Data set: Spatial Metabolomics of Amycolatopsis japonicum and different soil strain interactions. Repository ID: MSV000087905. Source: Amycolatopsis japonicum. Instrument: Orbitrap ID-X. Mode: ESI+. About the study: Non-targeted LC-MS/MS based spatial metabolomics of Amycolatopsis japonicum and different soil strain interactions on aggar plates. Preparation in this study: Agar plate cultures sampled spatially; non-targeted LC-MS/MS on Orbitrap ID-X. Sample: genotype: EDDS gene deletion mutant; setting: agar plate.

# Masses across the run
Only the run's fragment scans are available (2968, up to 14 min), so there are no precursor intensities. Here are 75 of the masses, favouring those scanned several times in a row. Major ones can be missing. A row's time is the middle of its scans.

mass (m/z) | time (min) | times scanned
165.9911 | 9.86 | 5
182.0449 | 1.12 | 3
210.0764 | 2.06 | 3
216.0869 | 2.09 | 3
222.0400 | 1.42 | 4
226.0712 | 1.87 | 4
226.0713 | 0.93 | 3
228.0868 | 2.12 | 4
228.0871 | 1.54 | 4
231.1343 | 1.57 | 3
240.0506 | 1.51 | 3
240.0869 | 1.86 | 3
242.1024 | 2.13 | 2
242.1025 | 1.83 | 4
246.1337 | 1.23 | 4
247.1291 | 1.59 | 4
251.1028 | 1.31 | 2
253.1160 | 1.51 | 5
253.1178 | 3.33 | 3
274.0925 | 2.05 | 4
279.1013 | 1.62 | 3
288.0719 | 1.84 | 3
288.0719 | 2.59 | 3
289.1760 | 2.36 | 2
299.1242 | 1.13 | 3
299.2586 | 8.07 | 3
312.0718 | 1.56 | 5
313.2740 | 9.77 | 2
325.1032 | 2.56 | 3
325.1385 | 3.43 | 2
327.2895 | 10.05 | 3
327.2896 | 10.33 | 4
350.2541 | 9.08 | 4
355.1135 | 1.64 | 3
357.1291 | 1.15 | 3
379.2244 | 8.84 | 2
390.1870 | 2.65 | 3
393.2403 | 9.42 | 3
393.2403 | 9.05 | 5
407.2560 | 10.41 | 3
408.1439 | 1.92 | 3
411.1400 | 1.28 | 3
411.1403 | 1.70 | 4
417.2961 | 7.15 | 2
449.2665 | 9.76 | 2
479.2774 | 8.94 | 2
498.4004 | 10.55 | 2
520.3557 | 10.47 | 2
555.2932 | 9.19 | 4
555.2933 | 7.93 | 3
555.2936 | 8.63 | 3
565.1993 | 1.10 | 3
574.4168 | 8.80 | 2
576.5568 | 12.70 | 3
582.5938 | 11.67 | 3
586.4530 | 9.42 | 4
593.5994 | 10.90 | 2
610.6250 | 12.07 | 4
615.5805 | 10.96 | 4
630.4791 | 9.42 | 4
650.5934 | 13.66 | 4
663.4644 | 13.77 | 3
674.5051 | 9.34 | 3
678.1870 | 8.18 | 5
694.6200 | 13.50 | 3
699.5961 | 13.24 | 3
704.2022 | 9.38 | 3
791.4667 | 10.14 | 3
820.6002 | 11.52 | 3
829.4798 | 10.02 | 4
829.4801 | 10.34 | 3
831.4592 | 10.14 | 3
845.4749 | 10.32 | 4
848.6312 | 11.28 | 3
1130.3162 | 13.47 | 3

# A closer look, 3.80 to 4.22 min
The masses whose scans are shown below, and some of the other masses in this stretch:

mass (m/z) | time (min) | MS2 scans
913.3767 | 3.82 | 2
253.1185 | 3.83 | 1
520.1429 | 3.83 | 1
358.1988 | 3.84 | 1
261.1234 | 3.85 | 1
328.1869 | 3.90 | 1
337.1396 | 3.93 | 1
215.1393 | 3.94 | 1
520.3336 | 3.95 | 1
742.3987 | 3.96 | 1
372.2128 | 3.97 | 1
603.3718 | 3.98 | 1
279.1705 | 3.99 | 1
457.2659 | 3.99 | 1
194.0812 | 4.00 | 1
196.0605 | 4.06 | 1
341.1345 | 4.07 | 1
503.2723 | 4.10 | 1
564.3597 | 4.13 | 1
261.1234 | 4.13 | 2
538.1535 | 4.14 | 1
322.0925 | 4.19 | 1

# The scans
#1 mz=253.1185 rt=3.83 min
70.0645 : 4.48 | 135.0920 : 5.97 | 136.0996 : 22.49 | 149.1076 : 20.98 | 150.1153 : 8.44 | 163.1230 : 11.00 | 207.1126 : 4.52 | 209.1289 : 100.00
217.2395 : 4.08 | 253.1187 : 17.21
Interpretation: Tentative composition C12H17N2O4+. This ion alone may not settle the call. (p = 0.57).
Annotated peaks: 253.1187: precursor | 209.1289: C11H17N2O2+ | 207.1126: C11H15N2O2+ | 163.1230: C10H15N2+ | 149.1076: C9H13N2+ | 136.0996: C8H12N2+• | 135.0920: C8H11N2+ | 70.0645: C4H8N+

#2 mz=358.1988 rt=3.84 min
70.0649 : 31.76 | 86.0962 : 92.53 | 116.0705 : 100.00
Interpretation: Likely formula C16H27N3O6 ([M+H]+, ion C16H28N3O6+). (p = 0.97).
Annotated peaks: 116.0705: C5H10NO2+ | 86.0962: C5H12N+ | 70.0649: C4H8N+
Candidates for C16H27N3O6 [M+H]+, with the chance of each: CCC(C)C(NC(=O)C(CO)NC(C)=O)C(=O)N1CCCC1C(=O)O (in silico) (0.12) | not listed (0.88)

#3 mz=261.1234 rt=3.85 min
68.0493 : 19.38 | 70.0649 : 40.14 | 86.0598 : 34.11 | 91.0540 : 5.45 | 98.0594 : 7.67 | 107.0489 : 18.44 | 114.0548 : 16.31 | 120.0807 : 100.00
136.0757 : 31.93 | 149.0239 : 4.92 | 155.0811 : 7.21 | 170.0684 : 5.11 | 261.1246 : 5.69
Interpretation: Ion formula C14H17N2O3+; adduct and structure open. (p = 1.00). Class: Carboxylic acids and derivatives.
Annotated peaks: 261.1246: precursor | 155.0811: C7H11N2O2+ | 149.0239: C8H5O3+ | 136.0757: C8H10NO+ | 120.0807: C8H10N+ | 114.0548: C5H8NO2+ | 107.0489: C7H7O+ | 98.0594: C5H8NO+ | 91.0540: C7H7+ | 86.0598: C4H8NO+ | 70.0649: C4H8N+ | 68.0493: C4H6N+

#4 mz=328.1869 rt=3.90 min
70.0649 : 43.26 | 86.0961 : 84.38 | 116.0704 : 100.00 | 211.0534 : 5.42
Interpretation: Likely formula C15H25N3O5 ([M+H]+, ion C15H26N3O5+). (p = 1.00).
Annotated peaks: 116.0704: C5H10NO2+ | 86.0961: C5H12N+ | 70.0649: C4H8N+

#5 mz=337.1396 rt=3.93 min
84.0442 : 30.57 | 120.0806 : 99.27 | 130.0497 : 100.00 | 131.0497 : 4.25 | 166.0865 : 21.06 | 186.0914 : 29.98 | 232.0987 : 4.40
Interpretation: Likely formula C16H20N2O6 ([M+H]+, ion C16H21N2O6+). (p = 1.00).
Annotated peaks: 186.0914: C12H12NO+ | 166.0865: C9H12NO2+ | 131.0497: C9H7O+ | 130.0497: C5H8NO3+ | 120.0806: C8H10N+ | 84.0442: C4H6NO+
Candidates for C16H20N2O6 [M+H]+, with the chance of each: CC(=O)NC(CCC(=O)NC(Cc1ccccc1)C(=O)O)C(=O)O (in silico) (0.19) | not listed (0.81)

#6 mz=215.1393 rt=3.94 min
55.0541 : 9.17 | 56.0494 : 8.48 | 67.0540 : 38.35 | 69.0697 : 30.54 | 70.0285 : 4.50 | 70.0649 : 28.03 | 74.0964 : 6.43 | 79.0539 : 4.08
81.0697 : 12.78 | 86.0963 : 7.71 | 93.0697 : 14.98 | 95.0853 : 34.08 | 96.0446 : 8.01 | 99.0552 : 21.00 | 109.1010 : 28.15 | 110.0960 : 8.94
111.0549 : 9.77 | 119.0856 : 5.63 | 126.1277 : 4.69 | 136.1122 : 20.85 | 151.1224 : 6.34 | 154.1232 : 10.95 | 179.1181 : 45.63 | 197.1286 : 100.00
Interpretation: Ion formula C10H19N2O3+; adduct and structure open. (p = 1.00).
Annotated peaks: 197.1286: C10H17N2O2+ | 179.1181: C10H15N2O+ | 154.1232: C9H16NO+ | 151.1224: C9H15N2+ | 136.1122: C9H14N+ | 126.1277: C8H16N+ | 119.0856: C9H11+ | 111.0549: C5H7N2O+ | 110.0960: C7H12N+ | 109.1010: C8H13+ | 99.0552: C4H7N2O+ | 96.0446: C5H6NO+ | 95.0853: C7H11+ | 93.0697: C7H9+ | 86.0963: C5H12N+ | 81.0697: C6H9+ | 79.0539: C6H7+ | 74.0964: C4H12N+ | 70.0649: C4H8N+ | 70.0285: C3H4NO+ | 69.0697: C5H9+ | 67.0540: C5H7+ | 56.0494: C3H6N+ | 55.0541: C4H7+

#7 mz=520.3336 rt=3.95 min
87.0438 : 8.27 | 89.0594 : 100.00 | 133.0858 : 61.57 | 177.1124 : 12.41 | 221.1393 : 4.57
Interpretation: Level 2: undecaethylene glycol | C22H46O12 | [M+NH4]+ | OCCOCCOCCOCCOCCOCCOCCOCCOCCOCCOCCO.
Annotated peaks: 177.1124: C8H17O4+ (piece *CCOCCOCCOCCO) | 133.0858: C6H13O3+ (piece *CCOCCOCCO) | 89.0594: C4H9O2+ (piece *CCOCCO) | 87.0438: C4H7O2+

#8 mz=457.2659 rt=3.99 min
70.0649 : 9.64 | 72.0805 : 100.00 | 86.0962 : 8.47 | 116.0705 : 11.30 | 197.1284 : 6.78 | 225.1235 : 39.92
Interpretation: Ion formula C21H37N4O7+; adduct and structure open. (p = 0.99). Class: Carboxylic acids and derivatives.
Annotated peaks: 225.1235: C11H17N2O3+ | 197.1284: C10H17N2O2+ | 116.0705: C5H10NO2+ | 86.0962: C5H12N+ | 72.0805: C4H10N+ | 70.0649: C4H8N+

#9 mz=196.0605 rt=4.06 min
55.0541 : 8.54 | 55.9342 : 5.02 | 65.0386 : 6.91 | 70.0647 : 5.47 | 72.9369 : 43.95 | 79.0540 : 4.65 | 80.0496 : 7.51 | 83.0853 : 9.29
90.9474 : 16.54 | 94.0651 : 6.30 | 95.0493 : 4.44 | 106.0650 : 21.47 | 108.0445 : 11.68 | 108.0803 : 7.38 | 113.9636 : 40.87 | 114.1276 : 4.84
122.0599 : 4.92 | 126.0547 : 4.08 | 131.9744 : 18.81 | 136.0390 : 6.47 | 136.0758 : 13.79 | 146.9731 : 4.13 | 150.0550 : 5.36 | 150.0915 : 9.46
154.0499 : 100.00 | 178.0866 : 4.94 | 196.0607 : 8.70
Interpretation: Likely formula C9H9NO4 ([M+H]+, ion C9H10NO4+). (p = 0.77).
Annotated peaks: 196.0607: precursor | 154.0499: C7H8NO3+ | 150.0550: C8H8NO2+ | 136.0390: C7H6NO2+ | 126.0547: C6H8NO2+ | 122.0599: C7H8NO+ | 108.0803: C7H10N+ | 108.0445: C6H6NO+ | 106.0650: C7H8N+ | 95.0493: C6H7O+ | 94.0651: C6H8N+ | 80.0496: C5H6N+ | 79.0540: C6H7+ | 65.0386: C5H5+ | 55.0541: C4H7+

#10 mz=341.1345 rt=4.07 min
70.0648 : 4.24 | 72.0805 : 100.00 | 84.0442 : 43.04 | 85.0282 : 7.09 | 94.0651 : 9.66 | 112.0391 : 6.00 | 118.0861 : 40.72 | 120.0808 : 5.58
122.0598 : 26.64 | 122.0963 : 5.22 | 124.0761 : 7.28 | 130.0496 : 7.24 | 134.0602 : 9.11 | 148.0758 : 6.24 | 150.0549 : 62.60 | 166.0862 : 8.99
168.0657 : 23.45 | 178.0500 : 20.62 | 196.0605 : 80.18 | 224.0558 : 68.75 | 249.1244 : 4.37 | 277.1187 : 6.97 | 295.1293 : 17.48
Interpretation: Ion formula C15H21N2O7+; adduct and structure open. (p = 0.99).
Annotated peaks: 295.1293: C14H19N2O5+ | 277.1187: C14H17N2O4+ | 224.0558: C10H10NO5+ | 196.0605: C9H10NO4+ | 178.0500: C9H8NO3+ | 168.0657: C8H10NO3+ | 166.0862: C9H12NO2+ | 150.0549: C8H8NO2+ | 148.0758: C9H10NO+ | 134.0602: C8H8NO+ | 130.0496: C5H8NO3+ | 124.0761: C7H10NO+ | 122.0963: C8H12N+ | 122.0598: C7H8NO+ | 120.0808: C8H10N+ | 118.0861: C5H12NO2+ | 112.0391: C5H6NO2+ | 94.0651: C6H8N+ | 85.0282: C4H5O2+ | 84.0442: C4H6NO+ | 72.0805: C4H10N+ | 70.0648: C4H8N+

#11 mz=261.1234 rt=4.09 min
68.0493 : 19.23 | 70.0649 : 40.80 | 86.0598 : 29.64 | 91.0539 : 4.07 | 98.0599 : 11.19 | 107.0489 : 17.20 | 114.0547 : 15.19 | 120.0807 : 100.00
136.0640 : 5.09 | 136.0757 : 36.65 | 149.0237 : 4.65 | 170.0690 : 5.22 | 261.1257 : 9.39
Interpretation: Ion formula C14H17N2O3+; adduct and structure open. (p = 1.00).
Annotated peaks: 261.1257: precursor | 149.0237: C8H5O3+ | 136.0757: C8H10NO+ | 120.0807: C8H10N+ | 114.0547: C5H8NO2+ | 107.0489: C7H7O+ | 98.0599: C5H8NO+ | 91.0539: C7H7+ | 86.0598: C4H8NO+ | 70.0649: C4H8N+ | 68.0493: C4H6N+

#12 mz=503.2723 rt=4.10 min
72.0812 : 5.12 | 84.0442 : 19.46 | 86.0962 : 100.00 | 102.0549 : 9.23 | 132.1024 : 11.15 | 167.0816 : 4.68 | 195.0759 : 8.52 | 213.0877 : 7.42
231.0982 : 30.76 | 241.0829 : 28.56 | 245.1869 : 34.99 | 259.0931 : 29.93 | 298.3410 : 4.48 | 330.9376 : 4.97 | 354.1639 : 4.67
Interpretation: Likely formula C22H38N4O9 ([M+H]+, ion C22H39N4O9+). (p = 1.00).
Annotated peaks: 259.0931: C10H15N2O6+ | 231.0982: C9H15N2O5+ | 213.0877: C9H13N2O4+ | 195.0759: C9H11N2O3+ | 167.0816: C8H11N2O2+ | 132.1024: C6H14NO2+ | 102.0549: C4H8NO2+ | 86.0962: C5H12N+ | 84.0442: C4H6NO+ | 72.0812: C4H10N+

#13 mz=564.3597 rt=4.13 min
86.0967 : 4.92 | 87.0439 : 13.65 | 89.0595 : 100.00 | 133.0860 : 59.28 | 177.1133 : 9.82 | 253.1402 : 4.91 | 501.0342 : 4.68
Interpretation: C24H50O13, seen as [M+NH4]+; assigned to dodecaethylene glycol, OCCOCCOCCOCCOCCOCCOCCOCCOCCOCCOCCOCCO. (p = 0.96). Class: Organooxygen compounds.
Annotated peaks: 133.0860: C6H13O3+ (piece *CCOCCOCCO) | 89.0595: C4H9O2+ (piece *CCOCCO) | 87.0439: C4H7O2+
Candidates for C24H50O13 [M+NH4]+, with the chance of each: dodecaethylene glycol, OCCOCCOCCOCCOCCOCCOCCOCCOCCOCCOCCOCCO (0.96) | not listed (0.04)

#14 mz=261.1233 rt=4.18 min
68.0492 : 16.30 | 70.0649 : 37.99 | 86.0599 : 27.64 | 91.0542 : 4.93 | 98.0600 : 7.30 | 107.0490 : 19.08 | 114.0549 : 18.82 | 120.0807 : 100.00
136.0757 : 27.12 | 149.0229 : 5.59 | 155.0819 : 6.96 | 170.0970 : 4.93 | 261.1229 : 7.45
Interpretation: Ion formula C14H17N2O3+; adduct and structure open. (p = 1.00).
Annotated peaks: 261.1229: precursor | 170.0970: C12H12N+ | 155.0819: C7H11N2O2+ | 149.0229: C8H5O3+ | 136.0757: C8H10NO+ | 120.0807: C8H10N+ | 114.0549: C5H8NO2+ | 107.0490: C7H7O+ | 98.0600: C5H8NO+ | 91.0542: C7H7+ | 86.0599: C4H8NO+ | 70.0649: C4H8N+ | 68.0492: C4H6N+

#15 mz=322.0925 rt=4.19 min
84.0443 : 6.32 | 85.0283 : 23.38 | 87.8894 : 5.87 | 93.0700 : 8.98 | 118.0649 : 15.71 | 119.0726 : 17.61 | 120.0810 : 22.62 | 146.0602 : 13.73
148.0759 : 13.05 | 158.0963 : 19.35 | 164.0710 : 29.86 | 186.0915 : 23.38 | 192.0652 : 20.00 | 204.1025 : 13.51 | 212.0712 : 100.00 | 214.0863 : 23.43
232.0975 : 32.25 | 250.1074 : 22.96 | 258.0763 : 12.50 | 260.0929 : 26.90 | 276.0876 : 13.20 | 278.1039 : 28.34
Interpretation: Ion formula C15H16NO7+; adduct and structure open. (p = 0.99).
Annotated peaks: 258.0763: C14H12NO4+ | 250.1074: C13H16NO4+ | 232.0975: C13H14NO3+ | 214.0863: C13H12NO2+ | 212.0712: C13H10NO2+ | 204.1025: C12H14NO2+ | 192.0652: C10H10NO3+ | 186.0915: C12H12NO+ | 164.0710: C9H10NO2+ | 158.0963: C11H12N+ | 148.0759: C9H10NO+ | 146.0602: C9H8NO+ | 120.0810: C8H10N+ | 119.0726: C8H9N+• | 118.0649: C8H8N+ | 93.0700: C7H9+ | 85.0283: C4H5O2+ | 84.0443: C4H6NO+

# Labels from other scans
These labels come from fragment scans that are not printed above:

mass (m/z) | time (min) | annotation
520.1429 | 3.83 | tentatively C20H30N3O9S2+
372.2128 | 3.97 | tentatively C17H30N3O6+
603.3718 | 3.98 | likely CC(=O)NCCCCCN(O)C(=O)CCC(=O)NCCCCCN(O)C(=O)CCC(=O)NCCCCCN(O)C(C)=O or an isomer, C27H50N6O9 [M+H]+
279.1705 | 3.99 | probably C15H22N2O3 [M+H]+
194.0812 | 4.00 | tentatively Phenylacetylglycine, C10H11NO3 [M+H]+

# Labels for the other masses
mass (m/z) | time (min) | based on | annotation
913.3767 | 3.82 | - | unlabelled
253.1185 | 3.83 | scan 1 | tentatively C12H17N2O4+
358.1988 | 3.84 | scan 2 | probably C16H27N3O6 [M+H]+
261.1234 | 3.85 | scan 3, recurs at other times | C14H17N2O3+ (perhaps background, or a peak's tail)
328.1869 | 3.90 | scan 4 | probably C15H25N3O5 [M+H]+
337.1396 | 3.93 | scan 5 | probably C16H20N2O6 [M+H]+
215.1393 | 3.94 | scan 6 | C10H19N2O3+
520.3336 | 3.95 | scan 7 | putatively undecaethylene glycol, C22H46O12 [M+NH4]+, usually a lab contaminant
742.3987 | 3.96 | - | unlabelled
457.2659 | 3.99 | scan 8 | C21H37N4O7+
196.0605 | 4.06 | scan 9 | probably C9H9NO4 [M+H]+
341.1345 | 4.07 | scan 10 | C15H21N2O7+
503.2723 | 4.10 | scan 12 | probably C22H38N4O9 [M+H]+
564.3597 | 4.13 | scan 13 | dodecaethylene glycol, C24H50O13 [M+NH4]+, usually a lab contaminant
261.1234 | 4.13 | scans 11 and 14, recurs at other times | C14H17N2O3+ (perhaps background, or a peak's tail)
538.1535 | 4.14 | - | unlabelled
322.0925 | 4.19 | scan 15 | C15H16NO7+